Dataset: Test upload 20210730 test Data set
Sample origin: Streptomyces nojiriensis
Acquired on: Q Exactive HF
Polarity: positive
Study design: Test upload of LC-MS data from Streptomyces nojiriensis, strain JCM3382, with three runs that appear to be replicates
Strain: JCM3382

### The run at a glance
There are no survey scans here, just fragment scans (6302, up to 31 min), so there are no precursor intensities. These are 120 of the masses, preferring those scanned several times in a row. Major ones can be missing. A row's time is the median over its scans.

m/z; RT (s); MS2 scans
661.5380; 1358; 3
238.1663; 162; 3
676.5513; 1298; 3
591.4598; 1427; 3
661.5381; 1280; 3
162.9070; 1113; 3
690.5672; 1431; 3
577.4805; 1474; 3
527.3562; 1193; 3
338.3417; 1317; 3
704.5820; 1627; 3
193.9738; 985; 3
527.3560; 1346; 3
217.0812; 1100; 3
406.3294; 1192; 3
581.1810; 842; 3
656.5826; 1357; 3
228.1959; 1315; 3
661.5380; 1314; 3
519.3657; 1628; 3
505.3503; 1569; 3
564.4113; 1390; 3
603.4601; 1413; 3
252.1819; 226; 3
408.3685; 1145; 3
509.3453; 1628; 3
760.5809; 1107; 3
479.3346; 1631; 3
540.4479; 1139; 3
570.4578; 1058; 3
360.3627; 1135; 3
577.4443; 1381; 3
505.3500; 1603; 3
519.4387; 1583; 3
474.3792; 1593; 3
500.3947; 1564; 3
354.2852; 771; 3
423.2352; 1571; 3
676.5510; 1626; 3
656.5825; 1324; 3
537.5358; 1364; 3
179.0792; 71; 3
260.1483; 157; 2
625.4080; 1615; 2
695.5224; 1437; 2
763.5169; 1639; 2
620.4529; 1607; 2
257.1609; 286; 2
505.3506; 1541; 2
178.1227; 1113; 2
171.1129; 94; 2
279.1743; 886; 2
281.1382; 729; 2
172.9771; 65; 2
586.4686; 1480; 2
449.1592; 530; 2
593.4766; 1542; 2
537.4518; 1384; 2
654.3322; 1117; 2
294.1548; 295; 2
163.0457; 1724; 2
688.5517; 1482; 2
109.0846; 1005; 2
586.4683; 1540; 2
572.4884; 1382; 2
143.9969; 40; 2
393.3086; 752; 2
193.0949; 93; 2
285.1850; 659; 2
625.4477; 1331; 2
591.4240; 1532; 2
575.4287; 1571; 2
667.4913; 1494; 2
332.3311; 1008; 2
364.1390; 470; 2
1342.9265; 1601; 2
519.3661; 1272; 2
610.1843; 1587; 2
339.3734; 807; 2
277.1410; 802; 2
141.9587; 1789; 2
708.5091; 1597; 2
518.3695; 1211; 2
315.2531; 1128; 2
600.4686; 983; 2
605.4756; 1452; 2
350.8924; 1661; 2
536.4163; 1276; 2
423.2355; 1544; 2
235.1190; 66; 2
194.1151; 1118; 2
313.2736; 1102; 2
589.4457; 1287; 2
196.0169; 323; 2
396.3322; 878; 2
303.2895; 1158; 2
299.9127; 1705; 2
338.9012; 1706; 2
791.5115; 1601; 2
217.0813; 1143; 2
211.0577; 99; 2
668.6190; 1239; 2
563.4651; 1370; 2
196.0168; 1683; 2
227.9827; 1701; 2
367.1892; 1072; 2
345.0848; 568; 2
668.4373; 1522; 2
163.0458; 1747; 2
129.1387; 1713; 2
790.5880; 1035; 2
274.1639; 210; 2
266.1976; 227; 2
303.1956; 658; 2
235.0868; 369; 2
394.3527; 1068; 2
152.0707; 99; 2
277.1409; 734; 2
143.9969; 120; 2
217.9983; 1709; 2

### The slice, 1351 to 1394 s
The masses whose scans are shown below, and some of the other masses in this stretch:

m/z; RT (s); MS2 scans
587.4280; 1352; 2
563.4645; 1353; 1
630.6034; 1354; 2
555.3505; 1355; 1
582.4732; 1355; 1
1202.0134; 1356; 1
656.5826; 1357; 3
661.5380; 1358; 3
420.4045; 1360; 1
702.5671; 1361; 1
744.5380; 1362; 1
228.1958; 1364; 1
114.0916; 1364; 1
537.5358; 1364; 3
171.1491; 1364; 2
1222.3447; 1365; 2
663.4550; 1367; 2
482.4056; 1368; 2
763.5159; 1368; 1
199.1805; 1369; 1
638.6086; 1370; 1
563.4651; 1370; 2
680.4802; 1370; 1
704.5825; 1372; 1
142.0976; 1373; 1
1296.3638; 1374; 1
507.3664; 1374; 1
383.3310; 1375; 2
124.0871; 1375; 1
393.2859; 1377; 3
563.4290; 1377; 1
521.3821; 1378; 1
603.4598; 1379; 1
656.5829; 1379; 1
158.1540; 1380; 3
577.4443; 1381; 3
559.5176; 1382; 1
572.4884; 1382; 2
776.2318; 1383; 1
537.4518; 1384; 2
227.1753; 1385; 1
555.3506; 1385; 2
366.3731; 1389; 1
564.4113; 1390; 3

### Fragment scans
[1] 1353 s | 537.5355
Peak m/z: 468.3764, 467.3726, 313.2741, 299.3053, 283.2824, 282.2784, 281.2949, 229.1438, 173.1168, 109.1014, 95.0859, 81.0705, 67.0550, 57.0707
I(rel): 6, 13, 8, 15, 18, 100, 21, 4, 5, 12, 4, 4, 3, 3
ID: The ion is C34H69N2O2+.

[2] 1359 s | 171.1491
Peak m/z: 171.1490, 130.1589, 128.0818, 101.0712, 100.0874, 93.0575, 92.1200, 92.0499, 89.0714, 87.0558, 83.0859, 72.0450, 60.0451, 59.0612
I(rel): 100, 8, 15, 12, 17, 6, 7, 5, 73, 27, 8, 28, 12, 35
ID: Likely formula C9H18N2O ([M+H]+, ion C9H19N2O+). (p = 0.86).
Fragment ions:
  m/z 59.0612 C2H7N2+
  m/z 60.0451 C2H6NO+
  m/z 72.0450 C3H6NO+ (C6H13N lost)
  m/z 83.0859 C6H11+ (C3H8N2O lost)
  m/z 87.0558 C3H7N2O+ (C6H12 lost)
  m/z 89.0714 C3H9N2O+ (C6H10 lost)
  m/z 92.0499 C6H6N+
  m/z 101.0712 C4H9N2O+ (C5H10 lost)
  m/z 171.1490 precursor

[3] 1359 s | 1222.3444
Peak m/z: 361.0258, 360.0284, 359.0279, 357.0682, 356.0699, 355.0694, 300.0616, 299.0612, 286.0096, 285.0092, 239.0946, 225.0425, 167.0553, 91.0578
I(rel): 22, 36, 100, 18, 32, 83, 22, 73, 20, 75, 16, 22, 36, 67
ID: Likely siloxane background ion. (p = 0.95)

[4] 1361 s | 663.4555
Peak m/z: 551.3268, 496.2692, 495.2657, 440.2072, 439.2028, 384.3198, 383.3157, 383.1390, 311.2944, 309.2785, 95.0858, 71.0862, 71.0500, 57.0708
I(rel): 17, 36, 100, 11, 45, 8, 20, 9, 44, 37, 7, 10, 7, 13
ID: Tentative composition C42H64O4P+.

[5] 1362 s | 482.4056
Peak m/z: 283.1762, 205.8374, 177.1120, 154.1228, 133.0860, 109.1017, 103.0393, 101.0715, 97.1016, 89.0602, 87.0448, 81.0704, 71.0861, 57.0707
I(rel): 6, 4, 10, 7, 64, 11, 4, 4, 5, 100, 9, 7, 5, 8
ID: Likely formula C25H52O7 ([M+NH4]+, ion C25H56NO7+). (p = 0.90). Likely class: Organooxygen compounds.
Structure candidates for C25H52O7 [M+NH4]+, most likely first:
  CCCCCCCCCCCCCOCCOCCOCCOCCOCCOCCO 0.21
  CCCCCCCCCCCC(C)OCCOCCOCCOCCOCCOCCO (in silico) 0.12
  CC(C)CCCCCCCCCCOCCOCCOCCOCCOCCOCCO 0.03
  not listed 0.64
Fragment ions:
  m/z 57.0707 C4H9+
  m/z 71.0861 C5H11+
  m/z 81.0704 C6H9+
  m/z 87.0448 C4H7O2+
  m/z 97.1016 C7H13+
  m/z 103.0393 C4H7O3+
  m/z 109.1017 C8H13+
  m/z 154.1228 C9H16NO+
  m/z 283.1762 C12H27O7+

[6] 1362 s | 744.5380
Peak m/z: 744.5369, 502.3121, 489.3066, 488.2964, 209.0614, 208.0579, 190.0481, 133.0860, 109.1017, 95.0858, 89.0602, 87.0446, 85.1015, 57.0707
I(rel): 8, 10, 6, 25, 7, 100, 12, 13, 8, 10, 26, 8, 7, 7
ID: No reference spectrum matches. No formula scored well. By mass alone: 133.0860 C6H13O3+, 109.1017 C8H13+, 95.0858 C7H11+, 89.0602 C4H9O2+, 87.0446 C4H7O2+, 85.1015 C6H13+.

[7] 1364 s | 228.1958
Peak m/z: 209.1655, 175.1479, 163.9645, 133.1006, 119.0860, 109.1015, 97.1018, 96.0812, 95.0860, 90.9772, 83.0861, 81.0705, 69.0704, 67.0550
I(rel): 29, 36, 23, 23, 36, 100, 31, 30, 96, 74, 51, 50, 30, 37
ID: The ion is C13H26NO2+. (p = 0.99).
Fragment ions:
  m/z 67.0550 C5H7+
  m/z 69.0704 C5H9+
  m/z 81.0705 C6H9+
  m/z 83.0861 C6H11+
  m/z 95.0860 C7H11+
  m/z 97.1018 C7H13+
  m/z 109.1015 C8H13+
  m/z 119.0860 C9H11+
  m/z 133.1006 C10H13+
  m/z 175.1479 C13H19+ (2 H2O + NH3 lost)

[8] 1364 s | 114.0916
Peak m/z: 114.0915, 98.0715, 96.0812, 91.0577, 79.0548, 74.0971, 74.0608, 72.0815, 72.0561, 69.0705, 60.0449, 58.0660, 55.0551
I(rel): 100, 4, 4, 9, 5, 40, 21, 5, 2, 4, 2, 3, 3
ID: Tentative composition C6H12NO+. (p = 0.84).
Fragment ions:
  m/z 55.0551 C4H7+ (C2H5NO lost)
  m/z 58.0660 C3H8N+ (C3H4O lost)
  m/z 60.0449 C2H6NO+ (C4H6 lost)
  m/z 69.0705 C5H9+ (CH3NO lost)
  m/z 72.0815 C4H10N+ (C2H2O lost)
  m/z 74.0608 C3H8NO+ (C3H4 lost)
  m/z 79.0548 C6H7+ (H2O + NH3 lost)
  m/z 96.0812 C6H10N+ (H2O lost)
  m/z 114.0915 precursor

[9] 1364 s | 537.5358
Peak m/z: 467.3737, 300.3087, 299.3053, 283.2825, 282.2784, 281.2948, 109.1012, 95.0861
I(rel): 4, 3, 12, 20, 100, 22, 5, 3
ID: The ion is C34H69N2O2+.

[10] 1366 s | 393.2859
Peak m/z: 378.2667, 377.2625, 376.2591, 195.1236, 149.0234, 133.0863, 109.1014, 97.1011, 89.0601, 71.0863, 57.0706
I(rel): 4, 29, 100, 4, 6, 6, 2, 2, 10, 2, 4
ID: Tentative composition C21H37N4O3+.

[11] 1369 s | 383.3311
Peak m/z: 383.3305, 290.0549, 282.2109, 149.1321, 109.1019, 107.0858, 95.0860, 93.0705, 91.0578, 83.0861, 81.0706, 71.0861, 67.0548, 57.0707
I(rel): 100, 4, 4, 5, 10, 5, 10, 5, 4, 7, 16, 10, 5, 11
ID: The ion is C27H43O+. (p = 0.93). Likely class: Steroids and steroid derivatives.
Structure candidates for C27H42O [M+H]+, most likely first:
  CC(C)CCCC(C)C1CCC2C3C=CC4CC(=O)C=CC4(C)C3CCC12C 0.20
  3,5-cholestadien-7-one, CC(C)CCCC(C)C1CCC2C3C(=O)C=C4C=CCCC4(C)C3CCC12C 0.10
  CC(C)CCCC(C)C1CCC2C3C(C=O)=C4C=CCCC4(C)C3CCC12C 0.06
  not listed 0.64
Fragment ions:
  m/z 57.0707 C4H9+
  m/z 67.0548 C5H7+
  m/z 71.0861 C5H11+
  m/z 81.0706 C6H9+
  m/z 83.0861 C6H11+
  m/z 93.0705 C7H9+
  m/z 95.0860 C7H11+
  m/z 107.0858 C8H11+
  m/z 109.1019 C8H13+
  m/z 149.1321 C11H17+
  m/z 383.3305 precursor

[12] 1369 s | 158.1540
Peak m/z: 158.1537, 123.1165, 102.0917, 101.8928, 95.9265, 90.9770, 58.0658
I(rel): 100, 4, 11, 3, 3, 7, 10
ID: The ion is C9H20NO+. May be an in-source fragment. (p = 1.00).
Fragment ions:
  m/z 58.0658 C3H8N+
  m/z 102.0917 C5H12NO+ (C4H8 lost)
  m/z 123.1165 C9H15+ (H2O + NH3 lost)
  m/z 158.1537 precursor

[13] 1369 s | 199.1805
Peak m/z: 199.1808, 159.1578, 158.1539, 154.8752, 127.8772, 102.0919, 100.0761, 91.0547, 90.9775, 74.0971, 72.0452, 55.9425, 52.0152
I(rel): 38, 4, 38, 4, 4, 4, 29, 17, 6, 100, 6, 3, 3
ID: The ion is C11H23N2O+. (p = 0.99). Likely class: Organic carbonic acids and derivatives.
Fragment ions:
  m/z 72.0452 C3H6NO+
  m/z 74.0971 C4H12N+
  m/z 91.0547 C7H7+
  m/z 100.0761 C5H10NO+ (C6H13N lost)
  m/z 102.0919 C5H12NO+ (C6H11N lost)
  m/z 158.1539 C9H20NO+ (C2H3N lost)
  m/z 199.1808 precursor

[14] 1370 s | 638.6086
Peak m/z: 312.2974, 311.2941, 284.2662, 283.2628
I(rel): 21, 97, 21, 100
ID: Tentative composition C40H80NO4+.

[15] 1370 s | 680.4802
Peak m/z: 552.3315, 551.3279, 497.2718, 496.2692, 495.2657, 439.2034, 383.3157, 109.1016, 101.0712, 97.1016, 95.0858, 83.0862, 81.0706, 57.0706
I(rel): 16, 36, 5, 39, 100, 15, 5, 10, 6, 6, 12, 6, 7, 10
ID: [M+NH4]+ of C42H63O4P; a weak lead is Tris(2,4-di-tert-butylphenyl)phosphate, CC(C)(C)c1ccc(OP(=O)(Oc2ccc(C(C)(C)C)cc2C(C)(C)C)Oc2ccc(C(C)(C)C)cc2C(C)(C)C)c(C(C)(C)C)c1 or something close to it. (p = 0.54).
Structure candidates for C42H63O4P [M+NH4]+, most likely first:
  Tris(2,4-di-tert-butylphenyl)phosphate, CC(C)(C)c1ccc(OP(=O)(Oc2ccc(C(C)(C)C)cc2C(C)(C)C)Oc2ccc(C(C)(C)C)cc2C(C)(C)C)c(C(C)(C)C)c1 0.10
  tris(3,5-ditert-butylphenyl) phosphate, CC(C)(C)c1cc(OP(=O)(Oc2cc(C(C)(C)C)cc(C(C)(C)C)c2)Oc2cc(C(C)(C)C)cc(C(C)(C)C)c2)cc(C(C)(C)C)c1 0.03
  not listed 0.87
Fragment ions:
  m/z 57.0706 C4H9+
  m/z 81.0706 C6H9+
  m/z 83.0862 C6H11+
  m/z 95.0858 C7H11+
  m/z 97.1016 C7H13+
  m/z 109.1016 C8H13+
  m/z 439.2034 C26H32O4P+
  m/z 495.2657 C30H40O4P+

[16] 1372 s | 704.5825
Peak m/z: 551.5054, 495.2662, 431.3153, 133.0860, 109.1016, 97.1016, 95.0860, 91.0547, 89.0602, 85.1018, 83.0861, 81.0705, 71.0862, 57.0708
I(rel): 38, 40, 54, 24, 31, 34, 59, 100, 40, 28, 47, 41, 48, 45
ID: Likely formula C43H74O6 ([M+NH4]+, ion C43H78NO6+). (p = 0.88). Likely class: Glycerolipids.
Structure candidates for C43H74O6 [M+NH4]+, most likely first:
  CCCCCCCCCCCCCCCC(=O)OCC(COC(=O)CCCCCCCCCCCCCCC)OC(=O)Cc1ccccc1 0.29
  CCCCCCCCCCCCCCCC(=O)OCC(COC(=O)Cc1ccccc1)OC(=O)CCCCCCCCCCCCCCC (in silico) 0.09
  not listed 0.62
Fragment ions:
  m/z 57.0708 C4H9+
  m/z 71.0862 C5H11+
  m/z 81.0705 C6H9+
  m/z 83.0861 C6H11+
  m/z 85.1018 C6H13+
  m/z 91.0547 C7H7+
  m/z 95.0860 C7H11+
  m/z 97.1016 C7H13+
  m/z 109.1016 C8H13+
  m/z 431.3153 C27H43O4+
  m/z 551.5054 C35H67O4+

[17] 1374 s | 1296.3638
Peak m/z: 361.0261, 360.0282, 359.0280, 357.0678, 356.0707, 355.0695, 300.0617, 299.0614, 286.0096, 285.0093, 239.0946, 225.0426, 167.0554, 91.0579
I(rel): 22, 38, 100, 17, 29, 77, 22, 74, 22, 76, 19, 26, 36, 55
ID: Likely siloxane background ion. (p = 0.95)

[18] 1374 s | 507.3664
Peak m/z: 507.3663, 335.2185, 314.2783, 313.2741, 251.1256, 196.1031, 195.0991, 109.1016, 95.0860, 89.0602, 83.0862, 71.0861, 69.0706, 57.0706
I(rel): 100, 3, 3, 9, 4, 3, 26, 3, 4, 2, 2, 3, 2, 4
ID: Tentative composition C28H52NaO6+.
Fragment ions:
  m/z 57.0706 C4H9+
  m/z 69.0706 C5H9+
  m/z 71.0861 C5H11+
  m/z 83.0862 C6H11+
  m/z 95.0860 C7H11+
  m/z 109.1016 C8H13+
  m/z 195.0991 C9H16NaO3+
  m/z 251.1256 C12H20NaO4+
  m/z 313.2741 C19H37O3+
  m/z 507.3663 precursor

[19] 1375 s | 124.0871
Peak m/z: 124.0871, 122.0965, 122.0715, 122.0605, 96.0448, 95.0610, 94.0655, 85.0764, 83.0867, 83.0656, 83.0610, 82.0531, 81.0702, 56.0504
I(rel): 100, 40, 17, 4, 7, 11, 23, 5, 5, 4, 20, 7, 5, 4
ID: The ion is C6H10N3+.

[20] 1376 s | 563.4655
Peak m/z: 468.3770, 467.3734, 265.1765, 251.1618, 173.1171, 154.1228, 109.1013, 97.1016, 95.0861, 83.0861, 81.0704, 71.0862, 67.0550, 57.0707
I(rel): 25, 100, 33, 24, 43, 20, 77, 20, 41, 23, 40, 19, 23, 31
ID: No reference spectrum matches. No formula scored well. By mass alone: 173.1171 C9H17O3+, 154.1228 C9H16NO+, 109.1013 C8H13+, 97.1016 C7H13+, 95.0861 C7H11+, 83.0861 C6H11+, 81.0704 C6H9+.

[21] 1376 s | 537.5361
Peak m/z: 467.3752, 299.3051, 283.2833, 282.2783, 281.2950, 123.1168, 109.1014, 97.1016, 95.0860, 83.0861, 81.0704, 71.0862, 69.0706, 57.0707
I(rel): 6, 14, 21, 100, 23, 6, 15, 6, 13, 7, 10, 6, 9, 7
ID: Tentative composition C34H69N2O2+.

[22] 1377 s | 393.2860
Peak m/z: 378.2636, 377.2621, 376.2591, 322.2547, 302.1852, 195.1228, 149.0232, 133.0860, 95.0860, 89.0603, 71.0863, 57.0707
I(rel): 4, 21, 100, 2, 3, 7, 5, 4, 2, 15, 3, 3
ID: Tentative composition C21H37N4O3+.

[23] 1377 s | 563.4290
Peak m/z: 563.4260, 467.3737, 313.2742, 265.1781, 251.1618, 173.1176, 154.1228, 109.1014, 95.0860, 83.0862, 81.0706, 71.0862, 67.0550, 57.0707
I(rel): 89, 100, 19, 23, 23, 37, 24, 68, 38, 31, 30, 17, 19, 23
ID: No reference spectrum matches. No formula scored well. By mass alone: 173.1176 C9H17O3+, 154.1228 C9H16NO+, 109.1014 C8H13+, 95.0860 C7H11+, 83.0862 C6H11+.

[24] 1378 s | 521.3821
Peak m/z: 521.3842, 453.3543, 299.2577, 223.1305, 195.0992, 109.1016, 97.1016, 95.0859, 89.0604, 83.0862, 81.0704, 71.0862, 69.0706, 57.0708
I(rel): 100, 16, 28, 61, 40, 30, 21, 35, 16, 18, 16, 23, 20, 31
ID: Tentative composition C29H54NaO6+.
Fragment ions:
  m/z 57.0708 C4H9+
  m/z 69.0706 C5H9+
  m/z 71.0862 C5H11+
  m/z 81.0704 C6H9+
  m/z 83.0862 C6H11+
  m/z 95.0859 C7H11+
  m/z 97.1016 C7H13+
  m/z 109.1016 C8H13+
  m/z 195.0992 C9H16NaO3+
  m/z 223.1305 C11H20NaO3+
  m/z 521.3842 precursor

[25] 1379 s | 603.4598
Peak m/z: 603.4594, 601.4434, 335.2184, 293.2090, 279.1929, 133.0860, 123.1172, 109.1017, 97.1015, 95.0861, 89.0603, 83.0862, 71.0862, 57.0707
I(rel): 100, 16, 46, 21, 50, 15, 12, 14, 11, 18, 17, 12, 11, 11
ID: Tentative composition C35H64NaO6+. The call may need more than this one scan. (p = 0.62).
Fragment ions:
  m/z 57.0707 C4H9+
  m/z 71.0862 C5H11+
  m/z 83.0862 C6H11+
  m/z 95.0861 C7H11+
  m/z 97.1015 C7H13+
  m/z 109.1017 C8H13+
  m/z 123.1172 C9H15+
  m/z 279.1929 C15H28NaO3+
  m/z 293.2090 C16H30NaO3+
  m/z 603.4594 precursor

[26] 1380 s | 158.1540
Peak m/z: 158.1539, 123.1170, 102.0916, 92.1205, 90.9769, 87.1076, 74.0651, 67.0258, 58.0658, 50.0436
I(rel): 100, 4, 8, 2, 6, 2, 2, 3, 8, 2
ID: Likely formula C9H19NO ([M+H]+, ion C9H20NO+). (p = 0.90).
Structure candidates for C9H19NO [M+H]+, most likely first:
  2,2,6,6-Tetramethyl-4-piperidinol, CC1(C)CC(O)CC(C)(C)N1 0.26
  not listed 0.74
Fragment ions:
  m/z 58.0658 C3H8N+
  m/z 102.0916 C5H12NO+ (C4H8 lost)
  m/z 123.1170 C9H15+ (H2O + NH3 lost)
  m/z 158.1539 precursor

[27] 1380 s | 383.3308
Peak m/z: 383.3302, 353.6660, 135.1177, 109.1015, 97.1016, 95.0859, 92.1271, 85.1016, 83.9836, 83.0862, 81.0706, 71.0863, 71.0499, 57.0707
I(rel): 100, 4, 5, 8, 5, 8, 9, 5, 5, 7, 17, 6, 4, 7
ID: Likely formula C27H42O ([M+H]+, ion C27H43O+). (p = 0.73).
Structure candidates for C27H42O [M+H]+, most likely first:
  3,5-cholestadien-7-one, CC(C)CCCC(C)C1CCC2C3C(=O)C=C4C=CCCC4(C)C3CCC12C 0.35
  CC(C)CCCC(C)C1CCC2C3C(C=O)=C4C=CCCC4(C)C3CCC12C 0.03
  not listed 0.62
Fragment ions:
  m/z 57.0707 C4H9+
  m/z 71.0499 C4H7O+
  m/z 71.0863 C5H11+
  m/z 81.0706 C6H9+
  m/z 83.0862 C6H11+
  m/z 85.1016 C6H13+
  m/z 95.0859 C7H11+
  m/z 97.1016 C7H13+
  m/z 109.1015 C8H13+
  m/z 135.1177 C10H15+
  m/z 383.3302 precursor

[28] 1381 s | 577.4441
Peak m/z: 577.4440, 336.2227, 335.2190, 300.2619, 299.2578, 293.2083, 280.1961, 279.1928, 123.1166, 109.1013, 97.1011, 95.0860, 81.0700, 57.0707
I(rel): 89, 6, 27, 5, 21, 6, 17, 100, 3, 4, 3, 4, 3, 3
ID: Tentative composition C33H62NaO6+.
Fragment ions:
  m/z 109.1013 C8H13+
  m/z 279.1928 C15H28NaO3+
  m/z 299.2578 C18H35O3+
  m/z 577.4440 precursor

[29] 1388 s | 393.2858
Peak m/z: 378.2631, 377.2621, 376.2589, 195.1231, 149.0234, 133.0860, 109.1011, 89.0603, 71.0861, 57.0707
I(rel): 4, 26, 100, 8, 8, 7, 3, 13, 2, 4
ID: Tentative composition C21H37N4O3+.

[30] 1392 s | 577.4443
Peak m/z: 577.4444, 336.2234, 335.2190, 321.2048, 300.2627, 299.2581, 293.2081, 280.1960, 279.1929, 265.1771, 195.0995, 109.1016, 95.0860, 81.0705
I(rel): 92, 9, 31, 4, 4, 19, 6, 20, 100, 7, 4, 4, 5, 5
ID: Tentative composition C33H62NaO6+.
Fragment ions:
  m/z 81.0705 C6H9+
  m/z 95.0860 C7H11+
  m/z 109.1016 C8H13+
  m/z 195.0995 C9H16NaO3+
  m/z 265.1771 C14H26NaO3+
  m/z 279.1929 C15H28NaO3+
  m/z 299.2581 C18H35O3+
  m/z 335.2190 C18H32NaO4+
  m/z 577.4444 precursor

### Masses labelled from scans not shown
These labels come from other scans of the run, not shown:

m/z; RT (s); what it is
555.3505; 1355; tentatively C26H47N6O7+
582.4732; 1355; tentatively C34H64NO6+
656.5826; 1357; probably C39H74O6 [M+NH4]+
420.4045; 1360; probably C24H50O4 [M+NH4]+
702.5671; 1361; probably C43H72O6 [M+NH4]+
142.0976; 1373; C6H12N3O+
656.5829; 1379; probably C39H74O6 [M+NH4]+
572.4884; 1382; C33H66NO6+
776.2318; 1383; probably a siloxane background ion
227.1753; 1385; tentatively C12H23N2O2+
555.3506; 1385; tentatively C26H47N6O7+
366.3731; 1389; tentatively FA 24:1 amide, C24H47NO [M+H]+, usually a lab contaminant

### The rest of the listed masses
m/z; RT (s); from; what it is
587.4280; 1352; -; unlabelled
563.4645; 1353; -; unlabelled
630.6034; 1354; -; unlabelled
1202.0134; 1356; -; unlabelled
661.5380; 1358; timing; probably [M+Na]+ of the molecule that gives 656.5826 (C39H74O6)
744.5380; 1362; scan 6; unlabelled
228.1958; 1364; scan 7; C13H26NO2+
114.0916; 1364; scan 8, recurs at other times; tentatively C6H12NO+ (perhaps background, or a peak's tail)
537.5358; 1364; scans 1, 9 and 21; probably C34H69N2O2+
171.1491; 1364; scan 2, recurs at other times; probably C9H18N2O [M+H]+ (perhaps background, or a peak's tail)
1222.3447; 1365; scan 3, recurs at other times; probably a siloxane background ion (perhaps background, or a peak's tail)
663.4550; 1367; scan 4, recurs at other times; tentatively C42H64O4P+ (perhaps background, or a peak's tail)
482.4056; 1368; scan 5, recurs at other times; probably C25H52O7 [M+NH4]+ (perhaps background, or a peak's tail)
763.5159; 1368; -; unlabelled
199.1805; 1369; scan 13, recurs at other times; C11H23N2O+ (perhaps background, or a peak's tail)
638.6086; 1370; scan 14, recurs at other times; tentatively C40H80NO4+ (perhaps background, or a peak's tail)
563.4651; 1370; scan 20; unlabelled
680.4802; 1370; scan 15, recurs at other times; tentatively Tris(2,4-di-tert-butylphenyl)phosphate or an isomer, C42H63O4P [M+NH4]+, usually a lab contaminant (perhaps background, or a peak's tail)
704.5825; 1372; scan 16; probably C43H74O6 [M+NH4]+
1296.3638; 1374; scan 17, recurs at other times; probably a siloxane background ion (perhaps background, or a peak's tail)
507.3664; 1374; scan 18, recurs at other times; tentatively C28H52NaO6+ (perhaps background, or a peak's tail)
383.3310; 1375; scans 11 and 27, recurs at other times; probably C27H42O [M+H]+ (perhaps background, or a peak's tail)
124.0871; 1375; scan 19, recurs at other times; probably C6H10N3+ (perhaps background, or a peak's tail)
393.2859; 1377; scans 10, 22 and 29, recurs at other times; tentatively C21H37N4O3+ (perhaps background, or a peak's tail)
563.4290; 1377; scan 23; unlabelled
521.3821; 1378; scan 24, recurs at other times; tentatively C29H54NaO6+ (perhaps background, or a peak's tail)
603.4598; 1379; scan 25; tentatively C35H64NaO6+
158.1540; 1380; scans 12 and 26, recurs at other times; probably C9H19NO [M+H]+ (perhaps background, or a peak's tail)
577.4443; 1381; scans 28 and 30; tentatively C33H62NaO6+
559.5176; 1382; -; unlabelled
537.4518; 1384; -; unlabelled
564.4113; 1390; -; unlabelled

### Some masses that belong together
- At 1357 s, 2 masses probably come from one molecule, C39H74O6: 656.5826 [M+NH4]+ and 661.5380 [M+Na]+.